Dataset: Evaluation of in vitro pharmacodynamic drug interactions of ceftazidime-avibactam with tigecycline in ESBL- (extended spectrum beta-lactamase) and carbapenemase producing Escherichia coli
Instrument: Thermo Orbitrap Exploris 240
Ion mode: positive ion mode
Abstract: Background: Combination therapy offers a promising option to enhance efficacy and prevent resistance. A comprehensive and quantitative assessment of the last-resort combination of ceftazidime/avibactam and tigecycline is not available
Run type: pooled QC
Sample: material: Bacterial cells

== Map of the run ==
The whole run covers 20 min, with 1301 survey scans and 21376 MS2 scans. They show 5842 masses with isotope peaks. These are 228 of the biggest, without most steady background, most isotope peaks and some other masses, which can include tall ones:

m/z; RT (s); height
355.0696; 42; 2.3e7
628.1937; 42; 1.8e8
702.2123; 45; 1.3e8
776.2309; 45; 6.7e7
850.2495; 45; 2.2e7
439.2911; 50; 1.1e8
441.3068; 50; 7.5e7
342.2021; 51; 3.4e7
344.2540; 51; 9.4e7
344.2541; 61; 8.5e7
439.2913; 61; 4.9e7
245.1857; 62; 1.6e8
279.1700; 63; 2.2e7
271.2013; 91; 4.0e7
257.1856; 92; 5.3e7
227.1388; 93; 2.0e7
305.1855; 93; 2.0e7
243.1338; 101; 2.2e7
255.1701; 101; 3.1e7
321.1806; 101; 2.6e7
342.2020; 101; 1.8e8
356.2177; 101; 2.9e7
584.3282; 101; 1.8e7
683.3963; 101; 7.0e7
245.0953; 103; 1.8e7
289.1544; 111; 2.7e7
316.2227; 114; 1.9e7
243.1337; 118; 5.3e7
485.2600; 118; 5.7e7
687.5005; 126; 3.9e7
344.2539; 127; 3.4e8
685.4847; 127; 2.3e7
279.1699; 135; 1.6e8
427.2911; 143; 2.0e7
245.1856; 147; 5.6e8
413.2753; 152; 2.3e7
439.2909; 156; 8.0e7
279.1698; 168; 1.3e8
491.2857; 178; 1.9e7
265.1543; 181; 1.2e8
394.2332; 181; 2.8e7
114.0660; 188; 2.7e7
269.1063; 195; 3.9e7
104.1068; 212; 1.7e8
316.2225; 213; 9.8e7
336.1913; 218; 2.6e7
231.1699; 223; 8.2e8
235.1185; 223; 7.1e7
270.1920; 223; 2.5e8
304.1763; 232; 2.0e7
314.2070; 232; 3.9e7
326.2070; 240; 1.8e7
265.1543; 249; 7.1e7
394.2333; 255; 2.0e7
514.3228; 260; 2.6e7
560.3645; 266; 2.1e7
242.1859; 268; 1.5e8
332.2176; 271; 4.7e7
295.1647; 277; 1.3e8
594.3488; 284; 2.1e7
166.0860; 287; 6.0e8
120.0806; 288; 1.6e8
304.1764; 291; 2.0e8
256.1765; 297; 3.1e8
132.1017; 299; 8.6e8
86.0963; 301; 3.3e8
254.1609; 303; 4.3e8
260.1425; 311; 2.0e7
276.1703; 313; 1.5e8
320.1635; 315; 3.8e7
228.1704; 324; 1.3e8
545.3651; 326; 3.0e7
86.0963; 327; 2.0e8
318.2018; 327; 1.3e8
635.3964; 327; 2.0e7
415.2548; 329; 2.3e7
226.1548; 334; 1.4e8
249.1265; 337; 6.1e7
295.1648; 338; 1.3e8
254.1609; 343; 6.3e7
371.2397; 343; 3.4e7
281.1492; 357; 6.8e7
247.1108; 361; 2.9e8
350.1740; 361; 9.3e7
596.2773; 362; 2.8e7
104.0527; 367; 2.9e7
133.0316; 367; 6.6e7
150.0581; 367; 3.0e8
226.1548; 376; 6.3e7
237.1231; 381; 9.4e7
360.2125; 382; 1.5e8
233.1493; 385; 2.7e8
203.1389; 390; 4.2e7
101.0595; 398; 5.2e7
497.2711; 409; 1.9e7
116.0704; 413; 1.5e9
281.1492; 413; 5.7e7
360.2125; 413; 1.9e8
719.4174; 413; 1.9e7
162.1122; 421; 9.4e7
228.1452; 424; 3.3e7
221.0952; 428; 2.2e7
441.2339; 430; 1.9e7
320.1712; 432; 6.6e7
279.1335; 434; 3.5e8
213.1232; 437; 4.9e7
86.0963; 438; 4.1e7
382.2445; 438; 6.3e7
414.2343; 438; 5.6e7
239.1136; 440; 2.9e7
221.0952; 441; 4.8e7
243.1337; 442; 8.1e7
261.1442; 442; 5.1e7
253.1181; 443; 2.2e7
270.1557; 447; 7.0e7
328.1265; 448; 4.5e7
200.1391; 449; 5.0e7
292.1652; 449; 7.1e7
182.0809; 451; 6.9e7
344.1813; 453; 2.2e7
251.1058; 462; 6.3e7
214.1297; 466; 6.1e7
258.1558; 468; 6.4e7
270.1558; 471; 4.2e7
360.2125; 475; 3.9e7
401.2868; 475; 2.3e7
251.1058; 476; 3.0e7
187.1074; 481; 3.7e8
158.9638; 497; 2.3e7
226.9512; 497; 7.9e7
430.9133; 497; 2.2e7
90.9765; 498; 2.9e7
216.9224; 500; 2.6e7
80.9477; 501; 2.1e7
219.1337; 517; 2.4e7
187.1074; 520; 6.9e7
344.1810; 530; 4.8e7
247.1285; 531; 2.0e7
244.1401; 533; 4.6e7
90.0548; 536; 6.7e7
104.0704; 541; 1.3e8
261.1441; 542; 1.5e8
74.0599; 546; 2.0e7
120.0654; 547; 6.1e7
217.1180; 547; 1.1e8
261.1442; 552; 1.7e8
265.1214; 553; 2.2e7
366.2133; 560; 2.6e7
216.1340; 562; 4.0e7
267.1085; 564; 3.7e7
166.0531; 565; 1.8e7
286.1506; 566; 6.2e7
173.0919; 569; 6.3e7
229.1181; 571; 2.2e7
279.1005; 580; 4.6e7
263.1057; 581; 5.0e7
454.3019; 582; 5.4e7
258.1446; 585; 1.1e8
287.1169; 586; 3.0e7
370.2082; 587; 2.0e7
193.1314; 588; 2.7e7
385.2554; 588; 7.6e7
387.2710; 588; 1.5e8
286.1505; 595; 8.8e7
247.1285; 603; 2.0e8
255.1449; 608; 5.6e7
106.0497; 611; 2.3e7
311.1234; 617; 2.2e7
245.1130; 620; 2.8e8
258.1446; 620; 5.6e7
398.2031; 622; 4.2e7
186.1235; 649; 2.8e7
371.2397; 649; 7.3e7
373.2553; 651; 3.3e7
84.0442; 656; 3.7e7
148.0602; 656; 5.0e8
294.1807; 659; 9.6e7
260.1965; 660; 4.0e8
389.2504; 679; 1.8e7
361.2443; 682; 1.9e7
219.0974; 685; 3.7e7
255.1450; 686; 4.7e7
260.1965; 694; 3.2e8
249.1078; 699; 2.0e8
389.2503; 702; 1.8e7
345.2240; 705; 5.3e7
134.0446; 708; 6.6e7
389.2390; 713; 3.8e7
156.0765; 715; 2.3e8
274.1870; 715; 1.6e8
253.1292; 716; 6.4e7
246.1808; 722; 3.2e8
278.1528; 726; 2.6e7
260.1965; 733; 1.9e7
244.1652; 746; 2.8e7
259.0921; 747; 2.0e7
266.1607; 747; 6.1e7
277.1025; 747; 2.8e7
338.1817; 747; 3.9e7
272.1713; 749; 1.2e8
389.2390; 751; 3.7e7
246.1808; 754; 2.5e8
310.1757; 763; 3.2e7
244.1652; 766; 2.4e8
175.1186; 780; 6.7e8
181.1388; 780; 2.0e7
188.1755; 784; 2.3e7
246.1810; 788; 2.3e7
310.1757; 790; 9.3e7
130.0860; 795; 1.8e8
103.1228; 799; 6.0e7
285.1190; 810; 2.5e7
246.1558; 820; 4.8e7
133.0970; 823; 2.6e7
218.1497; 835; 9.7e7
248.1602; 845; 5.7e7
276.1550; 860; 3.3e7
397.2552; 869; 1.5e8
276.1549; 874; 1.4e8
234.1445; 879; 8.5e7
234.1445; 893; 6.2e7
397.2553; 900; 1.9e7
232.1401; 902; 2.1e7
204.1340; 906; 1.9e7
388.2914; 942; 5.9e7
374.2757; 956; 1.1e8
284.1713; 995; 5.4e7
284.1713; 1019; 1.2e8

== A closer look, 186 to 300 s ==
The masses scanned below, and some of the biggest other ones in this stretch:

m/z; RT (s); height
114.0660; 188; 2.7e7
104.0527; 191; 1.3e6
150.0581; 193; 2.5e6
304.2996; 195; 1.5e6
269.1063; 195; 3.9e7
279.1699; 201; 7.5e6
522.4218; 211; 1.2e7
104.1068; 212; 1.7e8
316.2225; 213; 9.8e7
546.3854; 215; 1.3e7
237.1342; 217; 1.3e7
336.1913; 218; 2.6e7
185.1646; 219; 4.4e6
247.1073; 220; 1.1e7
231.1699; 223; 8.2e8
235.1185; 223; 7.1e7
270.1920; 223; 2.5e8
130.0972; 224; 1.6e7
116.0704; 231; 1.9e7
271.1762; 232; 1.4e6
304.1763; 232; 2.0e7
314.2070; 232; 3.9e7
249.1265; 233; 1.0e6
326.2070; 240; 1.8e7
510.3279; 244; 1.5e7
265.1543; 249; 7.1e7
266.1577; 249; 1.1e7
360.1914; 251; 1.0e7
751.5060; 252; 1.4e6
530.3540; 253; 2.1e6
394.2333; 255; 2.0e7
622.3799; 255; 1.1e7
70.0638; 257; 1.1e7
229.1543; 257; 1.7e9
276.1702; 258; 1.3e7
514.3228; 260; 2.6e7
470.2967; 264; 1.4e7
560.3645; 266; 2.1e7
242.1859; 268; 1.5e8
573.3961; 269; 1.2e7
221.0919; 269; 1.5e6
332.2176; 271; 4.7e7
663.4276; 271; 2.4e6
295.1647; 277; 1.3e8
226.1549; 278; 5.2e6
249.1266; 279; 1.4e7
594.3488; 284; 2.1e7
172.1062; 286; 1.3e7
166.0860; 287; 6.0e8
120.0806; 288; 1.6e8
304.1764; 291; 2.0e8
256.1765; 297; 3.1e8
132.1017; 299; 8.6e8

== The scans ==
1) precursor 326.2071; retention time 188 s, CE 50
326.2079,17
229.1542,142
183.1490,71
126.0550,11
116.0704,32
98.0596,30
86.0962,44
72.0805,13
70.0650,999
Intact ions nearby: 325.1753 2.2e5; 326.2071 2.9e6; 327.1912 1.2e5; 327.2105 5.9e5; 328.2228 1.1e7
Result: Fragment formulas: 229.1542 C11H21N2O3+, 183.1490 C10H19N2O+, 86.0962 C5H12N+, 70.0650 C4H8N+. Ion C16H28N3O4+, likely [M+H]+ of C16H27N3O4; structure open.
Structure candidates for C16H27N3O4 [M+H]+, most likely first: Pro-Ile-Pro, CCC(C)C(NC(=O)C1CCCN1)C(=O)N1CCCC1C(=O)O: 0.16; Ile-Pro-Pro, CCC(C)C(N)C(=O)N1CCCC1C(=O)N1CCCC1C(=O)O: 0.08; Pro-Leu-Pro, CC(C)CC(NC(=O)C1CCCN1)C(=O)N1CCCC1C(=O)O: 0.07; other: 0.69

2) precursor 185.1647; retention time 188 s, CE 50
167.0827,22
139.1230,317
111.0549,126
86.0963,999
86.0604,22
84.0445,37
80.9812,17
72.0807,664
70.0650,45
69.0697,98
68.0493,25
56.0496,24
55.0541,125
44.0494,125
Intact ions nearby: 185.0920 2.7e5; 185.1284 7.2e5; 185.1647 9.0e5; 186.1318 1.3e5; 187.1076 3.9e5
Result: Assigned product ions: 139.1230 C8H15N2+, 86.0963 C5H12N+, 72.0807 C4H10N+, 69.0697 C5H9+, 55.0541 C4H7+, 44.0494 C2H6N+. Ion formula C10H21N2O+; adduct and structure open. Likely class: Carboxylic acids and derivatives.

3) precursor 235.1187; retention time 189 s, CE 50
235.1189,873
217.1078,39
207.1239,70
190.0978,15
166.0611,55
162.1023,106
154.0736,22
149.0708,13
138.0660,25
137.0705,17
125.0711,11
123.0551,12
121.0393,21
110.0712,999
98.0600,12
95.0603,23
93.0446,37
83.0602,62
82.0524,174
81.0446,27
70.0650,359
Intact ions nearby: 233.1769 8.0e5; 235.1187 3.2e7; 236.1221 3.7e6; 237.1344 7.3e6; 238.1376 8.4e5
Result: Assigned ions: 110.0712 C5H8N3+, 70.0650 C4H8N+. [M+H]+, C11H14N4O2, O=C1NC(Cc2cnc[nH]2)C(=O)N2CCCC12, Cyclo(his-pro) [level 2] Stereochemistry is not determined.

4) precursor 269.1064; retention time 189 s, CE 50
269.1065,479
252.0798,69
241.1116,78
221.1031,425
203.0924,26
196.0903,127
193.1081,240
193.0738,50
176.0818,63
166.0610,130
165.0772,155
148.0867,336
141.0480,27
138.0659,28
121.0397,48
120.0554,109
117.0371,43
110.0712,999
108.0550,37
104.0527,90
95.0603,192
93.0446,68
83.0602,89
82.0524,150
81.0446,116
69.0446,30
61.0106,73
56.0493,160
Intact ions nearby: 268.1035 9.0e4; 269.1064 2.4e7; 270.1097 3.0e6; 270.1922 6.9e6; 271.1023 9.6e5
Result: Assigned ions: 221.1031 C10H13N4O2+, 193.1081 C9H13N4O+, 148.0867 C8H10N3+, 110.0712 C5H8N3+, 95.0603 C5H7N2+, 56.0493 C3H6N+. Ion C11H17N4O2S+, likely [M+H]+ of C11H16N4O2S; structure open. Likely class: Carboxylic acids and derivatives.
Structure candidates for C11H16N4O2S [M+H]+, most likely first: CSCCC1NC(=O)C(Cc2cnc[nH]2)NC1=O (in silico): 0.17; other: 0.83

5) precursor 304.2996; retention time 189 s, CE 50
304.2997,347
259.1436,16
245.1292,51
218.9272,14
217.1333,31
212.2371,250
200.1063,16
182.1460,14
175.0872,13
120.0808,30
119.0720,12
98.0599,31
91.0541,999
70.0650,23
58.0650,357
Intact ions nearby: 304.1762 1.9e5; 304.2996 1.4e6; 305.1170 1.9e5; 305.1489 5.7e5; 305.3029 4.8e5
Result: Assigned ions: 212.2371 C14H30N+, 91.0541 C7H7+, 58.0650 C3H8N+. Benzododecinium, CCCCCCCCCCCC[N+](C)(C)Cc1ccccc1 or a close isomer (C21H38N, [M]+). Likely class: Benzene and substituted derivatives.

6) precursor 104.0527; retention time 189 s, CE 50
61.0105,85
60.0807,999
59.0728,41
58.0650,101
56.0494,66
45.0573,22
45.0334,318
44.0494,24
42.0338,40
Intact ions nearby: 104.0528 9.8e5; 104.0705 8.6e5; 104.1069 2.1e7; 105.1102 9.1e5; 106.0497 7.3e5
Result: Assigned product ions: 60.0807 C3H10N+, 58.0650 C3H8N+. Ion formula C4H10NS+; adduct and structure open. Possibly formed in the source.

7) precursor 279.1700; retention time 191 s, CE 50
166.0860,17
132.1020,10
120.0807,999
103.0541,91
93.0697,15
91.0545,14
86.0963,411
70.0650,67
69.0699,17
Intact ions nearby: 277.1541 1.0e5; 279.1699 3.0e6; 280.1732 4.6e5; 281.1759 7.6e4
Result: Assigned ions: 120.0807 C8H10N+, 86.0963 C5H12N+. Putatively H-Leu-Phe-OH (C15H22N2O3, [M+H]+): CC(C)CC(N)C(=O)NC(Cc1ccccc1)C(=O)O Could also be H-Phe-Leu-OH (CC(C)CC(NC(=O)C(N)Cc1ccccc1)C(=O)O).

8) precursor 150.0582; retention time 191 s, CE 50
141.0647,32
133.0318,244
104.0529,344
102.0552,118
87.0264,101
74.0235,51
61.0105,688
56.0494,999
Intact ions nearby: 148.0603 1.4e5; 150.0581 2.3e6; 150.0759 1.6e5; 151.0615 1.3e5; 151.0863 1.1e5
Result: Fragment formulas: 133.0318 C5H9O2S+, 104.0529 C4H10NS+, 61.0105 C2H5S+, 56.0494 C3H6N+. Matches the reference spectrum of Methionine. Formula C5H11NO2S, ion [M+H]+, structure CSCCC(N)C(=O)O.

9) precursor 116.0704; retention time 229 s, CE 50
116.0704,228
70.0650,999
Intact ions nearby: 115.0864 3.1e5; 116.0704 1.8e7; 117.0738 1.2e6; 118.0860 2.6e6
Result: Mass differences fit CH2O2 to 70.0650. Likely Proline, O=C(O)C1CCCN1 (C5H9NO2, [M+H]+). A better scan would help confirm this.
Structure candidates for C5H9NO2 [M+H]+, most likely first: Proline, O=C(O)C1CCCN1: 0.84; other: 0.16

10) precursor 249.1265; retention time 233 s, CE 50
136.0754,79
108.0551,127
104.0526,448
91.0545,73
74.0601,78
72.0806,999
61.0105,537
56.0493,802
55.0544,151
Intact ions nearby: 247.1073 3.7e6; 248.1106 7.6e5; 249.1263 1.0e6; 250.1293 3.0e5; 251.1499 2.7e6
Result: Small ions: 91.0545 C7H7+, 74.0601 C3H8NO+, 72.0806 C4H10N+, 56.0493 C3H6N+, 55.0544 C4H7+. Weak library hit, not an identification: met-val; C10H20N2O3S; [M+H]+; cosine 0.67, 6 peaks. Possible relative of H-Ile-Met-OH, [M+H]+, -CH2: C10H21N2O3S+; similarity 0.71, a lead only.

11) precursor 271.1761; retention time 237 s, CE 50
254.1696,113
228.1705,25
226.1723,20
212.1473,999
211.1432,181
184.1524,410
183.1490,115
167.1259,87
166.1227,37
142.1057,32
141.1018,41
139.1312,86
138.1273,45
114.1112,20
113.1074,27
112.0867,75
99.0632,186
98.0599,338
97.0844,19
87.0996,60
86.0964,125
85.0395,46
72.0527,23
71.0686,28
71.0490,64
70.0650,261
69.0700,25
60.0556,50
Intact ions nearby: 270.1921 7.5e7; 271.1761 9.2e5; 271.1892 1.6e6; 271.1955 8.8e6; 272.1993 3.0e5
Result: Tentative composition C12H23N4O3+. Another ion of the same compound would help confirm this. The spectrum may be mixed.

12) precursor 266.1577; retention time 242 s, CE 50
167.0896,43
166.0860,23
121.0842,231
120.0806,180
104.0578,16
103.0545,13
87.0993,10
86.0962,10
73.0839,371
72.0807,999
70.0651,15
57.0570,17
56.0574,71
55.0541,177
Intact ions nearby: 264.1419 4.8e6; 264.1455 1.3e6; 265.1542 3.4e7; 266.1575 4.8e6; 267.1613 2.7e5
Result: Likely Valylphenylalanine, CC(C)C(N)C(=O)NC(Cc1ccccc1)C(=O)O or a close isomer (C14H20N2O3, [M+H]+). Likely class: Carboxylic acids and derivatives. The selected precursor is its M+1 isotope peak.

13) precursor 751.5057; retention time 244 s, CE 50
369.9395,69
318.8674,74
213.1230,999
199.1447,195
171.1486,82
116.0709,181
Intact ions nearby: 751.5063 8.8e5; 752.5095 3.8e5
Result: Small ions: 171.1486 C9H19N2O+, 116.0709 C5H10NO2+.

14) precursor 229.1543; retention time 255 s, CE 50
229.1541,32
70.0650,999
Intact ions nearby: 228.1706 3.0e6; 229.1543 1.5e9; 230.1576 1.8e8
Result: Ion C11H21N2O3+, likely [M+H]+ of C11H20N2O3; structure open. A better scan would help confirm this.

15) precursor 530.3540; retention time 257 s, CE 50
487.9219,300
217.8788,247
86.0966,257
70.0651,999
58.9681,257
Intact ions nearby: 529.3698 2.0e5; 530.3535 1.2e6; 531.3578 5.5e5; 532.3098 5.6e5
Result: Small ions: 86.0966 C5H12N+, 70.0651 C4H8N+. Commonly read as 86.0966 (leucine or isoleucine immonium), 70.0651 (proline immonium), though other structures fit.

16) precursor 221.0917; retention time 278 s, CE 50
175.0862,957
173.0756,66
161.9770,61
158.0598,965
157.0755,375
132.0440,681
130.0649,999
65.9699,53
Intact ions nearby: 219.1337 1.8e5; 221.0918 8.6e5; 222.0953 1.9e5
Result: Assigned ions: 175.0862 C10H11N2O+, 158.0598 C10H8NO+, 132.0440 C8H6NO+, 130.0649 C9H8N+. Ion C11H13N2O3+, likely [M+H]+ of C11H12N2O3; structure open.
Structure candidates for C11H12N2O3 [M+H]+, most likely first: Oxindolylalanine, NC(CC1C(=O)Nc2ccccc21)C(=O)O: 0.49; O=C(O)C1CC2c3ccccc3NOC2N1: 0.04; 2-(3-amino-2-oxo-3,4-dihydro-1H-quinolin-4-yl)acetic acid, NC1C(=O)Nc2ccccc2C1CC(=O)O: 0.04; O=C(O)C1CC2(O)c3ccccc3NC2N1: 0.03; other: 0.40

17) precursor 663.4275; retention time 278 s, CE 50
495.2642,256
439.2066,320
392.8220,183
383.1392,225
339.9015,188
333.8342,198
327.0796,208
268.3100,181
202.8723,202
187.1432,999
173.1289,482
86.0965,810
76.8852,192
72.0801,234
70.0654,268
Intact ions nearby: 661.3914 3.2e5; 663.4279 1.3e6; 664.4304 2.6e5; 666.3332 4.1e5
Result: Ion C30H59N6O10+, likely [2M+H]+ of C15H29N3O5; structure open. Another ion of the same compound would help confirm this.

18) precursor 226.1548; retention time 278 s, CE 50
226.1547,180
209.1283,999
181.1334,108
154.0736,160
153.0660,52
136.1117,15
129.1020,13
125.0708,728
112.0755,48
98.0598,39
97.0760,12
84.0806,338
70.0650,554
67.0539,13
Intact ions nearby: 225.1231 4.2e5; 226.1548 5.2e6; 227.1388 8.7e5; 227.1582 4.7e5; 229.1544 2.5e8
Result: Fragment formulas: 209.1283 C11H17N2O2+, 125.0708 C6H9N2O+. Ion C11H20N3O2+, likely [M+H]+ of C11H19N3O2; structure open. Likely class: Carboxylic acids and derivatives.

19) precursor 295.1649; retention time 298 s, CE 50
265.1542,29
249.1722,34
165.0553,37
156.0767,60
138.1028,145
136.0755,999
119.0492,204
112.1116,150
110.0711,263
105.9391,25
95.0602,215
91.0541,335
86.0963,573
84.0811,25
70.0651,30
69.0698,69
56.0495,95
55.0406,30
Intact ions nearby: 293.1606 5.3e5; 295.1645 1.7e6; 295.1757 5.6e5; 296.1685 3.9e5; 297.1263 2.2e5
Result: Assigned product ions: 136.0755 C8H10NO+, 86.0963 C5H12N+. Likely H-Leu-Tyr-OH, CC(C)CC(N)C(=O)NC(Cc1ccc(O)cc1)C(=O)O or a close isomer (C15H22N2O4, [M+H]+).
Structure candidates for C15H22N2O4 [M+H]+, most likely first: H-Leu-Tyr-OH, CC(C)CC(N)C(=O)NC(Cc1ccc(O)cc1)C(=O)O: 0.29; Ile-Tyr, CCC(C)C(N)C(=O)NC(Cc1ccc(O)cc1)C(=O)O: 0.14; other: 0.57

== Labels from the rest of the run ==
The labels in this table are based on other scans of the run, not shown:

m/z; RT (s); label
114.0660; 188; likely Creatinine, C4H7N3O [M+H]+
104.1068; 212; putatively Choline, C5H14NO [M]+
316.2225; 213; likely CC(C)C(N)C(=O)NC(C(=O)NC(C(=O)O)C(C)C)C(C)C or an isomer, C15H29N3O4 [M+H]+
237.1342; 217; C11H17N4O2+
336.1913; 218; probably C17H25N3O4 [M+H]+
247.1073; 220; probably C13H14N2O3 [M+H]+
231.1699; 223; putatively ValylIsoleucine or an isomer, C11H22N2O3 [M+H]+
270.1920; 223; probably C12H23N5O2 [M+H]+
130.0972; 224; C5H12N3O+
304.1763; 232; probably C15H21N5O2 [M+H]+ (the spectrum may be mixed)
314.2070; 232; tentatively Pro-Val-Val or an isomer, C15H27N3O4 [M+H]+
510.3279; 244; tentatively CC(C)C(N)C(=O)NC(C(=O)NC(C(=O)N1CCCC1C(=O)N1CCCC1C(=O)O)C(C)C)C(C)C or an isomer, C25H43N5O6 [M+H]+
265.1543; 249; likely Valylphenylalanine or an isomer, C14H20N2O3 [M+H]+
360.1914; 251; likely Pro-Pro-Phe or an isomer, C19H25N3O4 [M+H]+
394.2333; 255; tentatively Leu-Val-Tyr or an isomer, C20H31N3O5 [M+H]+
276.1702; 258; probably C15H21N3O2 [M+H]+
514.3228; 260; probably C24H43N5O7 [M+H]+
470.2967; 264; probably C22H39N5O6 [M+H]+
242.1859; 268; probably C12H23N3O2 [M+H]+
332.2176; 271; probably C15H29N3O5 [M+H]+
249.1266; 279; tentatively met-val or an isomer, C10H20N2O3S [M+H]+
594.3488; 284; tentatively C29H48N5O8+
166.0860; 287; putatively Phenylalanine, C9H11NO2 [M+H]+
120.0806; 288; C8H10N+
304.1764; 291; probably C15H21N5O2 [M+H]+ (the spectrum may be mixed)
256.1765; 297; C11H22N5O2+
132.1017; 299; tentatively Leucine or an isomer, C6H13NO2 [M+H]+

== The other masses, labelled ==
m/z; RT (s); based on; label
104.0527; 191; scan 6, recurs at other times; C4H10NS+ (perhaps background, or a peak's tail)
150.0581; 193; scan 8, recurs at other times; putatively Methionine, C5H11NO2S [M+H]+ (perhaps background, or a peak's tail)
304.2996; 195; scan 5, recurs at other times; Benzododecinium or an isomer, C21H38N [M]+, usually a lab contaminant (perhaps background, or a peak's tail)
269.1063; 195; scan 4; probably C11H16N4O2S [M+H]+
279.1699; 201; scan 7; putatively H-Leu-Phe-OH or an isomer, C15H22N2O3 [M+H]+
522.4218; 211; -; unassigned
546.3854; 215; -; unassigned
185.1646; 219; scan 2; C10H21N2O+
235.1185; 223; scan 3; putatively Cyclo(his-pro), C11H14N4O2 [M+H]+
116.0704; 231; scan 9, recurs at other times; likely Proline, C5H9NO2 [M+H]+ (perhaps background, or a peak's tail)
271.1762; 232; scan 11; tentatively C12H23N4O3+ (the spectrum may be mixed)
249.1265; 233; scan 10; unassigned
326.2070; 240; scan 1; probably C16H27N3O4 [M+H]+
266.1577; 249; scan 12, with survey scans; probably an isotope peak of 265.1543
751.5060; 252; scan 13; unassigned
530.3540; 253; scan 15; unassigned
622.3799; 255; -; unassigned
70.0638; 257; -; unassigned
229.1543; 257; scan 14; probably C11H20N2O3 [M+H]+
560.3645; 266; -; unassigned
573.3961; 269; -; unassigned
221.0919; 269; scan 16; probably C11H12N2O3 [M+H]+
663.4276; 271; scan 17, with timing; probably [2M+H]+ of the molecule that gives 332.2176 (C15H29N3O5)
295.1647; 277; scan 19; likely H-Leu-Tyr-OH or an isomer, C15H22N2O4 [M+H]+
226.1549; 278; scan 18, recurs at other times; probably C11H19N3O2 [M+H]+ (perhaps background, or a peak's tail)
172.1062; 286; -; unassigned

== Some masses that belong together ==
- At 271 s, 2 masses probably come from one molecule, C15H29N3O5: 332.2176 [M+H]+ and 663.4276 [2M+H]+.